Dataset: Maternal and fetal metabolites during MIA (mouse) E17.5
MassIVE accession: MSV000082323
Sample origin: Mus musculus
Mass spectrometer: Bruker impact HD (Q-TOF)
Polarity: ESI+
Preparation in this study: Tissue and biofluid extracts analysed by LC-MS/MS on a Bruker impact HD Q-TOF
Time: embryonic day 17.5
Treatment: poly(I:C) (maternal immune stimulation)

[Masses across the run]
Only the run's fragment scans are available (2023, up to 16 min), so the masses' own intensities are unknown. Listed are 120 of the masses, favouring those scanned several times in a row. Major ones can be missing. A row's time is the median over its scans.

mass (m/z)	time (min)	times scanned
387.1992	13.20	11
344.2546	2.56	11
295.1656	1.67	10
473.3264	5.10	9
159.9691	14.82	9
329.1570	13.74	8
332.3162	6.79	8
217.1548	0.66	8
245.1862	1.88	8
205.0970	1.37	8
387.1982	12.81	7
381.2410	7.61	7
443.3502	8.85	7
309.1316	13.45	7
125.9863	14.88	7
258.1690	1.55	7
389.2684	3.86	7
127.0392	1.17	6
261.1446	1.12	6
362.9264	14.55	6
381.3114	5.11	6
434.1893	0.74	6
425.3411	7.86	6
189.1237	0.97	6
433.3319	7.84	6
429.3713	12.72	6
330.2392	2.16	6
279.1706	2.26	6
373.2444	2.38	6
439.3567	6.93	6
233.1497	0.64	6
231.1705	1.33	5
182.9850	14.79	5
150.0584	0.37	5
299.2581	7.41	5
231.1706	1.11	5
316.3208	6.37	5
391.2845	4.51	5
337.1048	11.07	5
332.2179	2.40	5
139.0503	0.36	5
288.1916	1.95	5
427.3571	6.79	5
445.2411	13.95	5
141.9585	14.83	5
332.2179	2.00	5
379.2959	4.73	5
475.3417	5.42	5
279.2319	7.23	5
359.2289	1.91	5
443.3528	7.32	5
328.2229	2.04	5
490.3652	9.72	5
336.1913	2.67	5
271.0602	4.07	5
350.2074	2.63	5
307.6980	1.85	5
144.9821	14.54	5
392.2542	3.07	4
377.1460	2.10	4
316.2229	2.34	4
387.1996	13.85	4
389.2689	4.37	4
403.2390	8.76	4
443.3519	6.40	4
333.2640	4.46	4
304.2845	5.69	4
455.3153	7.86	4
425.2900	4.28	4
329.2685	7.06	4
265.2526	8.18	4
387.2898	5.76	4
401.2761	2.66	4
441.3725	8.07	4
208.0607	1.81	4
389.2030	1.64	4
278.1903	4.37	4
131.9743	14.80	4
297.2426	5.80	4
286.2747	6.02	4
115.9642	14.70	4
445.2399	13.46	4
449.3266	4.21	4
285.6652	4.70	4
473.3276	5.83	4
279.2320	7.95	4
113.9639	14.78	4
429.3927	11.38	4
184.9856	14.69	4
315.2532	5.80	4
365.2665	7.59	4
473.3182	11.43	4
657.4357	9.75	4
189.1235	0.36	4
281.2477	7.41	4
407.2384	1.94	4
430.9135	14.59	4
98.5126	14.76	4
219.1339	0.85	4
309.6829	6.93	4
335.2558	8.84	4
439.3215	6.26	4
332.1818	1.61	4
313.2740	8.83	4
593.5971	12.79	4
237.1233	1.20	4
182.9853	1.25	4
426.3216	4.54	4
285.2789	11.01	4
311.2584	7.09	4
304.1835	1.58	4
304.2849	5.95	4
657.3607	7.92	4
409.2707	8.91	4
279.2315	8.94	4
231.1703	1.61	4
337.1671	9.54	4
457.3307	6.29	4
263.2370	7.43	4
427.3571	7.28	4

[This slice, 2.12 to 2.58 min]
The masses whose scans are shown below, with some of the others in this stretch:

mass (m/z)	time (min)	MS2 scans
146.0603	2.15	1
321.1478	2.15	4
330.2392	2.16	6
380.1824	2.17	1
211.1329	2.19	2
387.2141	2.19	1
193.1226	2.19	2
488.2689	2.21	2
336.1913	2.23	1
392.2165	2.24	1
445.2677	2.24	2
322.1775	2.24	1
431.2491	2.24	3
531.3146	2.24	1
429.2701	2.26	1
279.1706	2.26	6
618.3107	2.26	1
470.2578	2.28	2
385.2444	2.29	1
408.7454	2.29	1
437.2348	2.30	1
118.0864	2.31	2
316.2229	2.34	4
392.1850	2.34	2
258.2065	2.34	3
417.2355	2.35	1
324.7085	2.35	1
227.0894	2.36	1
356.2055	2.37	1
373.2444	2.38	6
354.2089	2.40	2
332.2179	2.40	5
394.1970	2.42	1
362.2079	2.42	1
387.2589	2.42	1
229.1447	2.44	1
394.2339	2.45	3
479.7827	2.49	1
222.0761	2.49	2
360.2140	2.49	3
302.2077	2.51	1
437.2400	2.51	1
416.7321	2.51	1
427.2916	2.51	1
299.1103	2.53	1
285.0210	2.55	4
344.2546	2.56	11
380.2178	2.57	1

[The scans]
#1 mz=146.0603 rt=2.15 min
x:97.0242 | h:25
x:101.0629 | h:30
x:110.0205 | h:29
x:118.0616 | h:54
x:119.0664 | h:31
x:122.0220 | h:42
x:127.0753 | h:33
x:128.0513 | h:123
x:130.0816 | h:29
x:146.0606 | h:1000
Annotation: Ion formula C9H8NO+; adduct and structure open. May be an in-source fragment.

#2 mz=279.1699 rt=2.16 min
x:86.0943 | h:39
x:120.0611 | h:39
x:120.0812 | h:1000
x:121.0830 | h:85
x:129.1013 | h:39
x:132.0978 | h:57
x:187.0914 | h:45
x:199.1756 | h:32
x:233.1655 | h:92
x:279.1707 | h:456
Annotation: Tentatively H-Ile-Phe, CCC(C)C(N)C(=O)NC(Cc1ccccc1)C(=O)O or a related isomer (C15H22N2O3, [M+H]+). (p = 0.68). Likely class: Carboxylic acids and derivatives. A better scan would help confirm this.
Candidates for C15H22N2O3 [M+H]+, with the chance of each: H-Ile-Phe, CCC(C)C(N)C(=O)NC(Cc1ccccc1)C(=O)O 26%; H-Leu-Phe-OH, CC(C)CC(N)C(=O)NC(Cc1ccccc1)C(=O)O 16%; none of these 58%
Assigned peaks: 120.0812: C8H10N+; 233.1655: C14H21N2O+; 279.1707: C15H23N2O3+ (precursor)

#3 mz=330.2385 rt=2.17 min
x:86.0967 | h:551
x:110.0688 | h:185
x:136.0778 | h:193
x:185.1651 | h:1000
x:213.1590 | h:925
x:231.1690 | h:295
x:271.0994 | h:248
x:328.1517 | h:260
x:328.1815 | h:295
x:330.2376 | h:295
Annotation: Best ion formula, uncertain: C16H32N3O4+.

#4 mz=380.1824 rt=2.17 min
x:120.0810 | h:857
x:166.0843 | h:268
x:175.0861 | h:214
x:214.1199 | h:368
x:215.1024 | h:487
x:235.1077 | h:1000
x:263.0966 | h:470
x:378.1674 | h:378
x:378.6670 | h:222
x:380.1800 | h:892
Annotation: Tentatively Asp-Val-Phe, CC(C)C(NC(=O)C(N)CC(=O)O)C(=O)NC(Cc1ccccc1)C(=O)O or a related isomer (C18H25N3O6, [M+H]+). A better scan would help confirm this. (p = 0.53).
Assigned peaks: 120.0810: C8H10N+; 175.0861: C10H11N2O+; 214.1199: C9H16N3O3+; 215.1024: C9H15N2O4+; 235.1077: C12H15N2O3+; 380.1800: C18H26N3O6+ (precursor)

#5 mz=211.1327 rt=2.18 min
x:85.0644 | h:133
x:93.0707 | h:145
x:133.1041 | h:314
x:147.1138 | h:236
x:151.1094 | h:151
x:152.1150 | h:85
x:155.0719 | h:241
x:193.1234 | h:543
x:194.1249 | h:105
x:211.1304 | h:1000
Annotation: Mass differences fit H2O to 193.1234. Low-mass fragments fit 93.0707 C7H9+.

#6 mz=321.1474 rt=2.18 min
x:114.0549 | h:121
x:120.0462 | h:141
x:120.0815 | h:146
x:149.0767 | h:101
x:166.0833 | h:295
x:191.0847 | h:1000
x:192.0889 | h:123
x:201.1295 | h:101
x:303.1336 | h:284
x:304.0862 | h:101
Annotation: Best ion formula, uncertain: C13H25N2O5S+. (p = 0.56).
Assigned peaks: 114.0549: C5H8NO2+; 120.0815: C8H10N+; 191.0847: C7H15N2O2S+; 201.1295: C11H21OS+

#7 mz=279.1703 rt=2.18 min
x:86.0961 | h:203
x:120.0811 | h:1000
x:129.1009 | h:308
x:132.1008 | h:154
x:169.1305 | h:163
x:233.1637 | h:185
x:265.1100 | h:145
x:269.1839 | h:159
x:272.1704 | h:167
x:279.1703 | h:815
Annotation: Likely formula C15H22N2O3 ([M+H]+, ion C15H23N2O3+).

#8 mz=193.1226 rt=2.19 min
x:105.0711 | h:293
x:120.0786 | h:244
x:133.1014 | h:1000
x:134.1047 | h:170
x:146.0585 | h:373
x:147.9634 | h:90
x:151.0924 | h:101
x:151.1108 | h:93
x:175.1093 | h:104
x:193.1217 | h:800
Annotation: Likely formula C12H16O2 ([M+H]+, ion C12H17O2+). (p = 0.82).
Candidates for C12H16O2 [M+H]+, with the chance of each: 8-tricyclo[5.2.1.02,6]dec-4-enyl acetate, CC(=O)OC1CC2CC1C1C=CCC21 10%; CC(=O)OC1CC2CC1C1CC=CC21 4%; Dimethylbenzylcarbinyl acetate, CC(=O)OC(C)(C)Cc1ccccc1 4%; none of these 82%
Assigned peaks: 105.0711: C8H9+; 133.1014: C10H13+; 151.1108: C10H15O+; 193.1217: C12H17O2+ (precursor)

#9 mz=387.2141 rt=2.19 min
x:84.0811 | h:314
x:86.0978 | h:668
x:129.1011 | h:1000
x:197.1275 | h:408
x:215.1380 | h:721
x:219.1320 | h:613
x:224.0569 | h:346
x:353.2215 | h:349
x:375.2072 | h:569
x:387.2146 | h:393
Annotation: Low-mass fragments fit 86.0978 C5H12N+, 84.0811 C5H10N+.

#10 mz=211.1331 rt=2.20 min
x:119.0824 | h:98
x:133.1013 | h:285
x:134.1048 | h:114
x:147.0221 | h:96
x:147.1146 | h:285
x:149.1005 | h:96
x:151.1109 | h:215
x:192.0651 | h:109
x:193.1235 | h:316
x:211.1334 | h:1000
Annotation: Mass differences fit H2O to 193.1235, C2H4O2 to 151.1109. Low-mass fragments fit 133.1013 C10H13+.

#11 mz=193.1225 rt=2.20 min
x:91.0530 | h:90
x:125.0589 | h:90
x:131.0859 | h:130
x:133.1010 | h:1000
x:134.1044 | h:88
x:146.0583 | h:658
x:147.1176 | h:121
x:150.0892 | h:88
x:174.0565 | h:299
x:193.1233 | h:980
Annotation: Likely formula C12H16O2 ([M+H]+, ion C12H17O2+). (p = 0.86).
Candidates for C12H16O2 [M+H]+, with the chance of each: CC(=O)OC1CC2CC1C1CC=CC21 17%; 8-tricyclo[5.2.1.02,6]dec-4-enyl acetate, CC(=O)OC1CC2CC1C1C=CCC21 14%; CC(=O)OC(C)C#CC1=CCCCC1 3%; none of these 66%
Assigned peaks: 91.0530: C7H7+; 125.0589: C7H9O2+; 131.0859: C10H11+; 133.1010: C10H13+; 147.1176: C11H15+; 193.1233: C12H17O2+ (precursor)

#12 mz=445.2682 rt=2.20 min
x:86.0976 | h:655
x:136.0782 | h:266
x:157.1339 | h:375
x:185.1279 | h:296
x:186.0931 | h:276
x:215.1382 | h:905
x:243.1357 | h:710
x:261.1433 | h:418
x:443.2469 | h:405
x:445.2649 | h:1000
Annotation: Low-mass fragments fit 86.0976 C5H12N+.

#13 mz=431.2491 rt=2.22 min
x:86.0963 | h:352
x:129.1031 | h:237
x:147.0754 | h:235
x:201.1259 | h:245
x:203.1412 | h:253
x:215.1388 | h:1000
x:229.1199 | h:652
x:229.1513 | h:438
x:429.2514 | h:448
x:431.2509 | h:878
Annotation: Best ion formula, uncertain: C19H35N4O7+. A better scan would help confirm this. (p = 0.62).
Assigned peaks: 86.0963: C5H12N+; 129.1031: C6H13N2O+; 147.0754: C5H11N2O3+; 215.1388: C10H19N2O3+; 229.1199: C10H17N2O4+; 431.2509: C19H35N4O7+ (precursor)

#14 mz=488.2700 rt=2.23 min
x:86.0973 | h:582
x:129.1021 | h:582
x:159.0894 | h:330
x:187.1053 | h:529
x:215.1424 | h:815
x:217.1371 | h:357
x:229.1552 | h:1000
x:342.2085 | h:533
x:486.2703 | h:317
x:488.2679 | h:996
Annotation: Low-mass fragments fit 86.0973 C5H12N+.

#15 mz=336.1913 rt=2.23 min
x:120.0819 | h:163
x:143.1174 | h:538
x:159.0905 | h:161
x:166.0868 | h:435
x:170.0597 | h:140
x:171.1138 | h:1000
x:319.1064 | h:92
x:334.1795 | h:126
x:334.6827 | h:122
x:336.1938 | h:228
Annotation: Likely formula C17H25N3O4 ([M+H]+, ion C17H26N3O4+). (p = 0.94).
Candidates for C17H25N3O4 [M+H]+, with the chance of each: Gly-Leu-Phe, CC(C)CC(NC(=O)CN)C(=O)NC(Cc1ccccc1)C(=O)O 12%; Leu-Gly-Phe, CC(C)CC(N)C(=O)NCC(=O)NC(Cc1ccccc1)C(=O)O 4%; Ala-Val-Phe, CC(N)C(=O)NC(C(=O)NC(Cc1ccccc1)C(=O)O)C(C)C 4%; none of these 80%
Assigned peaks: 120.0819: C8H10N+; 143.1174: C7H15N2O+; 159.0905: C10H11N2+; 166.0868: C9H12NO2+; 170.0597: C11H8NO+; 171.1138: C8H15N2O2+; 336.1938: C17H26N3O4+ (precursor)

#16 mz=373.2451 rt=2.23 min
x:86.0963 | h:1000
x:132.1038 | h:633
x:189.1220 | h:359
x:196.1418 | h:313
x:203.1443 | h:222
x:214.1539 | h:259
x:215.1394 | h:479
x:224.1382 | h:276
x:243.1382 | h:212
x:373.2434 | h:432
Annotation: Best ion formula, uncertain: C17H33N4O5+. (p = 0.56).
Assigned peaks: 86.0963: C5H12N+; 189.1220: C8H17N2O3+; 203.1443: C14H19O+; 214.1539: C10H20N3O2+; 215.1394: C10H19N2O3+; 224.1382: C11H18N3O2+; 373.2434: C17H33N4O5+ (precursor)

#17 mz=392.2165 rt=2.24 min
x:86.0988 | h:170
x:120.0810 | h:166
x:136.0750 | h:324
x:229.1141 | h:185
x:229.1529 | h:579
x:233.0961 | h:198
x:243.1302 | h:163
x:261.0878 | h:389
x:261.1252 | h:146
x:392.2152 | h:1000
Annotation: Low-mass fragments fit 120.0810 C8H10N+.

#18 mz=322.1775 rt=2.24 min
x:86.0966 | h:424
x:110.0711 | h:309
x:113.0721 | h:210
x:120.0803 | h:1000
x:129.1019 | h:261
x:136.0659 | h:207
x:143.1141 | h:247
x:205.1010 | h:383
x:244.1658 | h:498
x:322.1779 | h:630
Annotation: Low-mass fragments fit 113.0721 C5H9N2O+, 86.0966 C5H12N+.

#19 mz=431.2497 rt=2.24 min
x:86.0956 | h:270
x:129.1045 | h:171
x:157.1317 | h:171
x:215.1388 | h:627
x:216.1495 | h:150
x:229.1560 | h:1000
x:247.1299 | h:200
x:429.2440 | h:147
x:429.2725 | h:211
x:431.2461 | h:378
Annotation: Best ion formula, uncertain: C19H35N4O7+. This spectrum alone may not be enough to confirm it. (p = 0.61).
Assigned peaks: 86.0956: C5H12N+; 215.1388: C10H19N2O3+; 216.1495: C13H18N3+; 229.1560: C11H21N2O3+; 247.1299: C10H19N2O5+; 431.2461: C19H35N4O7+ (precursor)

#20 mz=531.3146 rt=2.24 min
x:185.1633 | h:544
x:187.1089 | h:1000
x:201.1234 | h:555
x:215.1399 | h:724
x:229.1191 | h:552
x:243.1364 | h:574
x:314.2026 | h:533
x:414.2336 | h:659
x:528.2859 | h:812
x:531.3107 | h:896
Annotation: Unassigned.

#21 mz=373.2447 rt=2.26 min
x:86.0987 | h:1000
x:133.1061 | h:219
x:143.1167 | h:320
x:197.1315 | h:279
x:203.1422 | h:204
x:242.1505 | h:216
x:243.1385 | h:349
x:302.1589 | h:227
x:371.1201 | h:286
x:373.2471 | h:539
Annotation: Ion formula C17H33N4O5+; adduct and structure open. A better scan would help confirm this.

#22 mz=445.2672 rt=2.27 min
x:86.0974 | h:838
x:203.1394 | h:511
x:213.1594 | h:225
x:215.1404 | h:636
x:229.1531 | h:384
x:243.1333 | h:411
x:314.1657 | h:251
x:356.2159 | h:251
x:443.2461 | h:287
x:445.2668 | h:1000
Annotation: Best ion formula, uncertain: C20H37N4O7+. A better scan would help confirm this. (p = 0.60).
Assigned peaks: 86.0974: C5H12N+; 203.1394: C9H19N2O3+; 213.1594: C11H21N2O2+; 215.1404: C10H19N2O3+; 229.1531: C11H21N2O3+; 243.1333: C11H19N2O4+; 356.2159: C17H30N3O5+; 445.2668: C20H37N4O7+ (precursor)

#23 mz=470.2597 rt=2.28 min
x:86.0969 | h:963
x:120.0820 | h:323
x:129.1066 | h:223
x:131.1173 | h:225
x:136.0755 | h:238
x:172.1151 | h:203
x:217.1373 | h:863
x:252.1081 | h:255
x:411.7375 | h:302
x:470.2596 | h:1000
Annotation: Low-mass fragments fit 120.0820 C8H10N+, 86.0969 C5H12N+.

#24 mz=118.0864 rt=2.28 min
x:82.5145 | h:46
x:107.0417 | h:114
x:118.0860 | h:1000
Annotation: Ion formula C5H12NO2+; adduct and structure open. A better scan would help confirm this.

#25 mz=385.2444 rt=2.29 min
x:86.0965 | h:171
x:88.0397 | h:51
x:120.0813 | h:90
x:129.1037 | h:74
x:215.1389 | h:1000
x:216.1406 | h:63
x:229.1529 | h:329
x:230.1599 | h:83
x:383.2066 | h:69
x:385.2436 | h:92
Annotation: Likely formula C18H32N4O5 ([M+H]+, ion C18H33N4O5+). (p = 0.86).
Assigned peaks: 86.0965: C5H12N+; 88.0397: C3H6NO2+; 120.0813: C8H10N+; 129.1037: C6H13N2O+; 215.1389: C10H19N2O3+; 385.2436: C18H33N4O5+ (precursor)

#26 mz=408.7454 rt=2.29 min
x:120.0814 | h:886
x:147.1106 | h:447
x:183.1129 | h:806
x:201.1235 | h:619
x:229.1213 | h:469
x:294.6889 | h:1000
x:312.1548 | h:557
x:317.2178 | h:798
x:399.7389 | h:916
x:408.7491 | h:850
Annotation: Low-mass fragments fit 120.0814 C8H10N+.

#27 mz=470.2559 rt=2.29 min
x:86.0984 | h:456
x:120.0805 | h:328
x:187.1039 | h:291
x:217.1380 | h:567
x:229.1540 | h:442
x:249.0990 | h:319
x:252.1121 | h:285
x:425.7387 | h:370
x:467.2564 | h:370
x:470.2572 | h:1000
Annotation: No confident match or formula.

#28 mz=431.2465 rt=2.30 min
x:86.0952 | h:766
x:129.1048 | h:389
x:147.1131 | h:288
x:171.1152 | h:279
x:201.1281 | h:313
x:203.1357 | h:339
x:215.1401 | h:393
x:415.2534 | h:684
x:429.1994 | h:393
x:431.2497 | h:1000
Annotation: Low-mass fragments fit 86.0952 C5H12N+.

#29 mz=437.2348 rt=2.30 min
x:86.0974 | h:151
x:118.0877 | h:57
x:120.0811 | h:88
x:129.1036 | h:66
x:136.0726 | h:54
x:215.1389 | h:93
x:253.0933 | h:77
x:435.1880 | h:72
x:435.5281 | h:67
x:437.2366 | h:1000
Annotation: Low-mass fragments fit 129.1036 C6H13N2O+, 120.0811 C8H10N+, 118.0877 C5H12NO2+, 86.0974 C5H12N+.

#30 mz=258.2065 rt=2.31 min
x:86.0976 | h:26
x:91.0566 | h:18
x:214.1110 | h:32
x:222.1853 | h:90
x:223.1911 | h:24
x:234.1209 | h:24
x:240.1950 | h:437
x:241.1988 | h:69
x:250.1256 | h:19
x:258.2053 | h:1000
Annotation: Likely formula C14H27NO3 ([M+H]+, ion C14H28NO3+). (p = 0.85).
Assigned peaks: 86.0976: C5H12N+; 222.1853: C14H24NO+; 240.1950: C14H26NO2+; 258.2053: C14H28NO3+ (precursor)

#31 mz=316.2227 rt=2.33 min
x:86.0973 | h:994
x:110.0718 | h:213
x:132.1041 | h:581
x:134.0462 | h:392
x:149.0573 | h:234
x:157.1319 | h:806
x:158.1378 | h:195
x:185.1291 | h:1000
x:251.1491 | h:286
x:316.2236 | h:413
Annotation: Best ion formula, uncertain: C15H30N3O4+.

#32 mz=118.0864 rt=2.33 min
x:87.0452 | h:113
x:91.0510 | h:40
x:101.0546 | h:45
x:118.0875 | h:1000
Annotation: Ion formula C5H12NO2+; adduct and structure open. (p = 0.99).
Assigned peaks: 87.0452: C4H7O2+; 118.0875: C5H12NO2+ (precursor)

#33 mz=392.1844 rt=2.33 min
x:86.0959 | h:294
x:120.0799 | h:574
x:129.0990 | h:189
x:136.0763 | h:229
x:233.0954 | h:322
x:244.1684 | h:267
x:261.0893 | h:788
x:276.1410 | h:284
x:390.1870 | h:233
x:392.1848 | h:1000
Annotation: Low-mass fragments fit 86.0959 C5H12N+.

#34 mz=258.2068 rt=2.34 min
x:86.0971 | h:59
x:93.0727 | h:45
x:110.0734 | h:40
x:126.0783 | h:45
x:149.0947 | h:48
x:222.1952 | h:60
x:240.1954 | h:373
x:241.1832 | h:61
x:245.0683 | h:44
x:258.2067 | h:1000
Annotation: Likely formula C14H27NO3 ([M+H]+, ion C14H28NO3+). (p = 0.74).
Assigned peaks: 86.0971: C5H12N+; 240.1954: C14H26NO2+; 258.2067: C14H28NO3+ (precursor)

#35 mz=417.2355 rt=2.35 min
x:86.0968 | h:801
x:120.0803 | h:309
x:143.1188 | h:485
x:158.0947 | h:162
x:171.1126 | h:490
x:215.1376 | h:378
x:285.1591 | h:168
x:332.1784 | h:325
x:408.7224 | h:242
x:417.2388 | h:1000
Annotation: Low-mass fragments fit 143.1188 C7H15N2O+, 86.0968 C5H12N+.

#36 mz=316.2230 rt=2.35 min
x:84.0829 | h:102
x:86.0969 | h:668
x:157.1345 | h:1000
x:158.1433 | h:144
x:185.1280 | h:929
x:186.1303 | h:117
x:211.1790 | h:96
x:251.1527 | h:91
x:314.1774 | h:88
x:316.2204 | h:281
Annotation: Likely formula C15H29N3O4 ([M+H]+, ion C15H30N3O4+). (p = 0.83).
Candidates for C15H29N3O4 [M+H]+, with the chance of each: Leu-Ala-Leu, CC(C)CC(N)C(=O)NC(C)C(=O)NC(CC(C)C)C(=O)O 15%; Ala-Ile-Ile, CCC(C)C(NC(=O)C(NC(=O)C(C)N)C(C)CC)C(=O)O 7%; Ala-Leu-Leu, CC(C)CC(NC(=O)C(CC(C)C)NC(=O)C(C)N)C(=O)O 6%; Ala-Ile-Leu, CCC(C)C(NC(=O)C(C)N)C(=O)NC(CC(C)C)C(=O)O 6%; Ile-Ala-Ile, CCC(C)C(N)C(=O)NC(C)C(=O)NC(C(=O)O)C(C)CC 5%; none of these 61%
Assigned peaks: 86.0969: C5H12N+; 157.1345: C8H17N2O+; 185.1280: C9H17N2O2+; 211.1790: C12H23N2O+; 316.2204: C15H30N3O4+ (precursor)

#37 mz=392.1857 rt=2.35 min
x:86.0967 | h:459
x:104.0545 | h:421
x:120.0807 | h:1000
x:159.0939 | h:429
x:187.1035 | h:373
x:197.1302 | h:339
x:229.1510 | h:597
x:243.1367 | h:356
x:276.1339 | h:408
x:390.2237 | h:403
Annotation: Low-mass fragments fit 120.0807 C8H10N+, 86.0967 C5H12N+.

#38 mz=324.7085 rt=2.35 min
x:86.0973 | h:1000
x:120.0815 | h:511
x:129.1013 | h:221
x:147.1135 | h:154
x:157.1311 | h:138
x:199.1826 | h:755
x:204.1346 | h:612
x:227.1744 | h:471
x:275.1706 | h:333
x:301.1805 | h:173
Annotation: Low-mass fragments fit 120.0815 C8H10N+, 86.0973 C5H12N+.

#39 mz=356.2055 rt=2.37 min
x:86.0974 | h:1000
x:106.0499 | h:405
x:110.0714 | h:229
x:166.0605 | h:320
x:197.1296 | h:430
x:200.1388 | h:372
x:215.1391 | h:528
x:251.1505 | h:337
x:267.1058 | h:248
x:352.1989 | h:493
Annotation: Low-mass fragments fit 106.0499 C3H8NO3+, 86.0974 C5H12N+.

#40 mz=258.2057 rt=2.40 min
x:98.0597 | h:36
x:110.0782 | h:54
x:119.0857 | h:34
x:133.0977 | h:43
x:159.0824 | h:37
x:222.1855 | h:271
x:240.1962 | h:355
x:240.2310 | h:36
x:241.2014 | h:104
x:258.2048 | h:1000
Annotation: Likely formula C14H27NO3 ([M+H]+, ion C14H28NO3+). (p = 0.79).
Assigned peaks: 98.0597: C5H8NO+; 119.0857: C9H11+; 222.1855: C14H24NO+; 240.1962: C14H26NO2+; 258.2048: C14H28NO3+ (precursor)

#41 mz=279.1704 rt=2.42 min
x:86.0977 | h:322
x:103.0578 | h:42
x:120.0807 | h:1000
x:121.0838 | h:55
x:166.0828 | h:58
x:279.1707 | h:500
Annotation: Likely formula C15H22N2O3 ([M+H]+, ion C15H23N2O3+). A better scan would help confirm this. (p = 0.87).
Assigned peaks: 86.0977: C5H12N+; 120.0807: C8H10N+; 279.1707: C15H23N2O3+ (precursor)

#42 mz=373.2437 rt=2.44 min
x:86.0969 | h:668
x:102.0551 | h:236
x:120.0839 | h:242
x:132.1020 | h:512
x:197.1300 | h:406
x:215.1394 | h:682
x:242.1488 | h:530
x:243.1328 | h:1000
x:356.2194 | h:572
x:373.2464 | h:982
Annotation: Best ion formula, uncertain: C17H33N4O5+. (p = 0.58).
Candidates for C17H32N4O5 [M+H]+, with the chance of each: Leu-Gln-Leu, CC(C)CC(N)C(=O)NC(CCC(N)=O)C(=O)NC(CC(C)C)C(=O)O 10%; Ile-Gln-Leu, CCC(C)C(N)C(=O)NC(CCC(N)=O)C(=O)NC(CC(C)C)C(=O)O 9%; Gln-Ile-Ile, CCC(C)C(NC(=O)C(NC(=O)C(N)CCC(N)=O)C(C)CC)C(=O)O 8%; Leu-Gln-Ile, CCC(C)C(NC(=O)C(CCC(N)=O)NC(=O)C(N)CC(C)C)C(=O)O 6%; Gln-Ile-Leu, CCC(C)C(NC(=O)C(N)CCC(N)=O)C(=O)NC(CC(C)C)C(=O)O 5%; none of these 62%
Assigned peaks: 86.0969: C5H12N+; 102.0551: C4H8NO2+; 132.1020: C6H14NO2+; 197.1300: C10H17N2O2+; 215.1394: C10H19N2O3+; 242.1488: C11H20N3O3+; 243.1328: C11H19N2O4+; 356.2194: C17H30N3O5+; 373.2464: C17H33N4O5+ (precursor)

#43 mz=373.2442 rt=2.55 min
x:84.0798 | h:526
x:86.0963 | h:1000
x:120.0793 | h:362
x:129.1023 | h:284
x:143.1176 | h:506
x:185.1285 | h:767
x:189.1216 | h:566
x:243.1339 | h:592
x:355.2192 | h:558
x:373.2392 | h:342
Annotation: Best ion formula, uncertain: C17H33N4O5+. (p = 0.52).
Assigned peaks: 84.0798: C5H10N+; 86.0963: C5H12N+; 129.1023: C6H13N2O+; 143.1176: C7H15N2O+; 185.1285: C9H17N2O2+; 243.1339: C11H19N2O4+

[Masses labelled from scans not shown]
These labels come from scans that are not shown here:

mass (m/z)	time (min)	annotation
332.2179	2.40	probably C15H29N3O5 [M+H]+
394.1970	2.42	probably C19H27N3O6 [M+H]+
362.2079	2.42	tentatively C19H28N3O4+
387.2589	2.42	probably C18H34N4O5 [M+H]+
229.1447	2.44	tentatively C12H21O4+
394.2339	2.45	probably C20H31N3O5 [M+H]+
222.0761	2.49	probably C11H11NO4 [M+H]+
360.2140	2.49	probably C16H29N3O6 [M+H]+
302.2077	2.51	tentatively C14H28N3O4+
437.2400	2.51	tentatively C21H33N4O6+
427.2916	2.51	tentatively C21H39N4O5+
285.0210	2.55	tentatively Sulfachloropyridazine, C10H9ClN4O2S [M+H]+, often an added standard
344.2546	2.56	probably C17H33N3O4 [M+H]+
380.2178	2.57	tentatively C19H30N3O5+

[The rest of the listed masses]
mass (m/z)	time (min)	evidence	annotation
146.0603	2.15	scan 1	probably C9H8NO+
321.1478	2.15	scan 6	tentatively C13H25N2O5S+
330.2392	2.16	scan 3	tentatively C16H32N3O4+
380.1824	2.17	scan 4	tentatively Asp-Val-Phe or an isomer, C18H25N3O6 [M+H]+
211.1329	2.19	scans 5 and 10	unlabelled
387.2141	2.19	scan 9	unlabelled
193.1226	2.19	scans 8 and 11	probably C12H16O2 [M+H]+
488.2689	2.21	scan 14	unlabelled
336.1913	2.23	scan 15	probably C17H25N3O4 [M+H]+
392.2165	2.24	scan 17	unlabelled
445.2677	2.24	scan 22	tentatively C20H37N4O7+
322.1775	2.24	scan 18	unlabelled
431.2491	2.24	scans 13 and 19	tentatively C19H35N4O7+
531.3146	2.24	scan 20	unlabelled
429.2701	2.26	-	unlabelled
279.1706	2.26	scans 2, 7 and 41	tentatively H-Ile-Phe or an isomer, C15H22N2O3 [M+H]+
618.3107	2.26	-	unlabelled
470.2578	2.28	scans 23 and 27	unlabelled
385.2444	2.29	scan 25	probably C18H32N4O5 [M+H]+
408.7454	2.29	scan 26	unlabelled
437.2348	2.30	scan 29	unlabelled
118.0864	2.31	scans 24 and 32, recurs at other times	probably C5H12NO2+ (perhaps background, or a peak's tail)
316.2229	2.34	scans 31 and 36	probably C15H29N3O4 [M+H]+
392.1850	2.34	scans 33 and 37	unlabelled
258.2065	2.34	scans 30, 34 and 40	probably C14H27NO3 [M+H]+
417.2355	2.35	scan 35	unlabelled
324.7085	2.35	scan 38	unlabelled
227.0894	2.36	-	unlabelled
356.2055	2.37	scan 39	unlabelled
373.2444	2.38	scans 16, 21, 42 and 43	tentatively C17H33N4O5+
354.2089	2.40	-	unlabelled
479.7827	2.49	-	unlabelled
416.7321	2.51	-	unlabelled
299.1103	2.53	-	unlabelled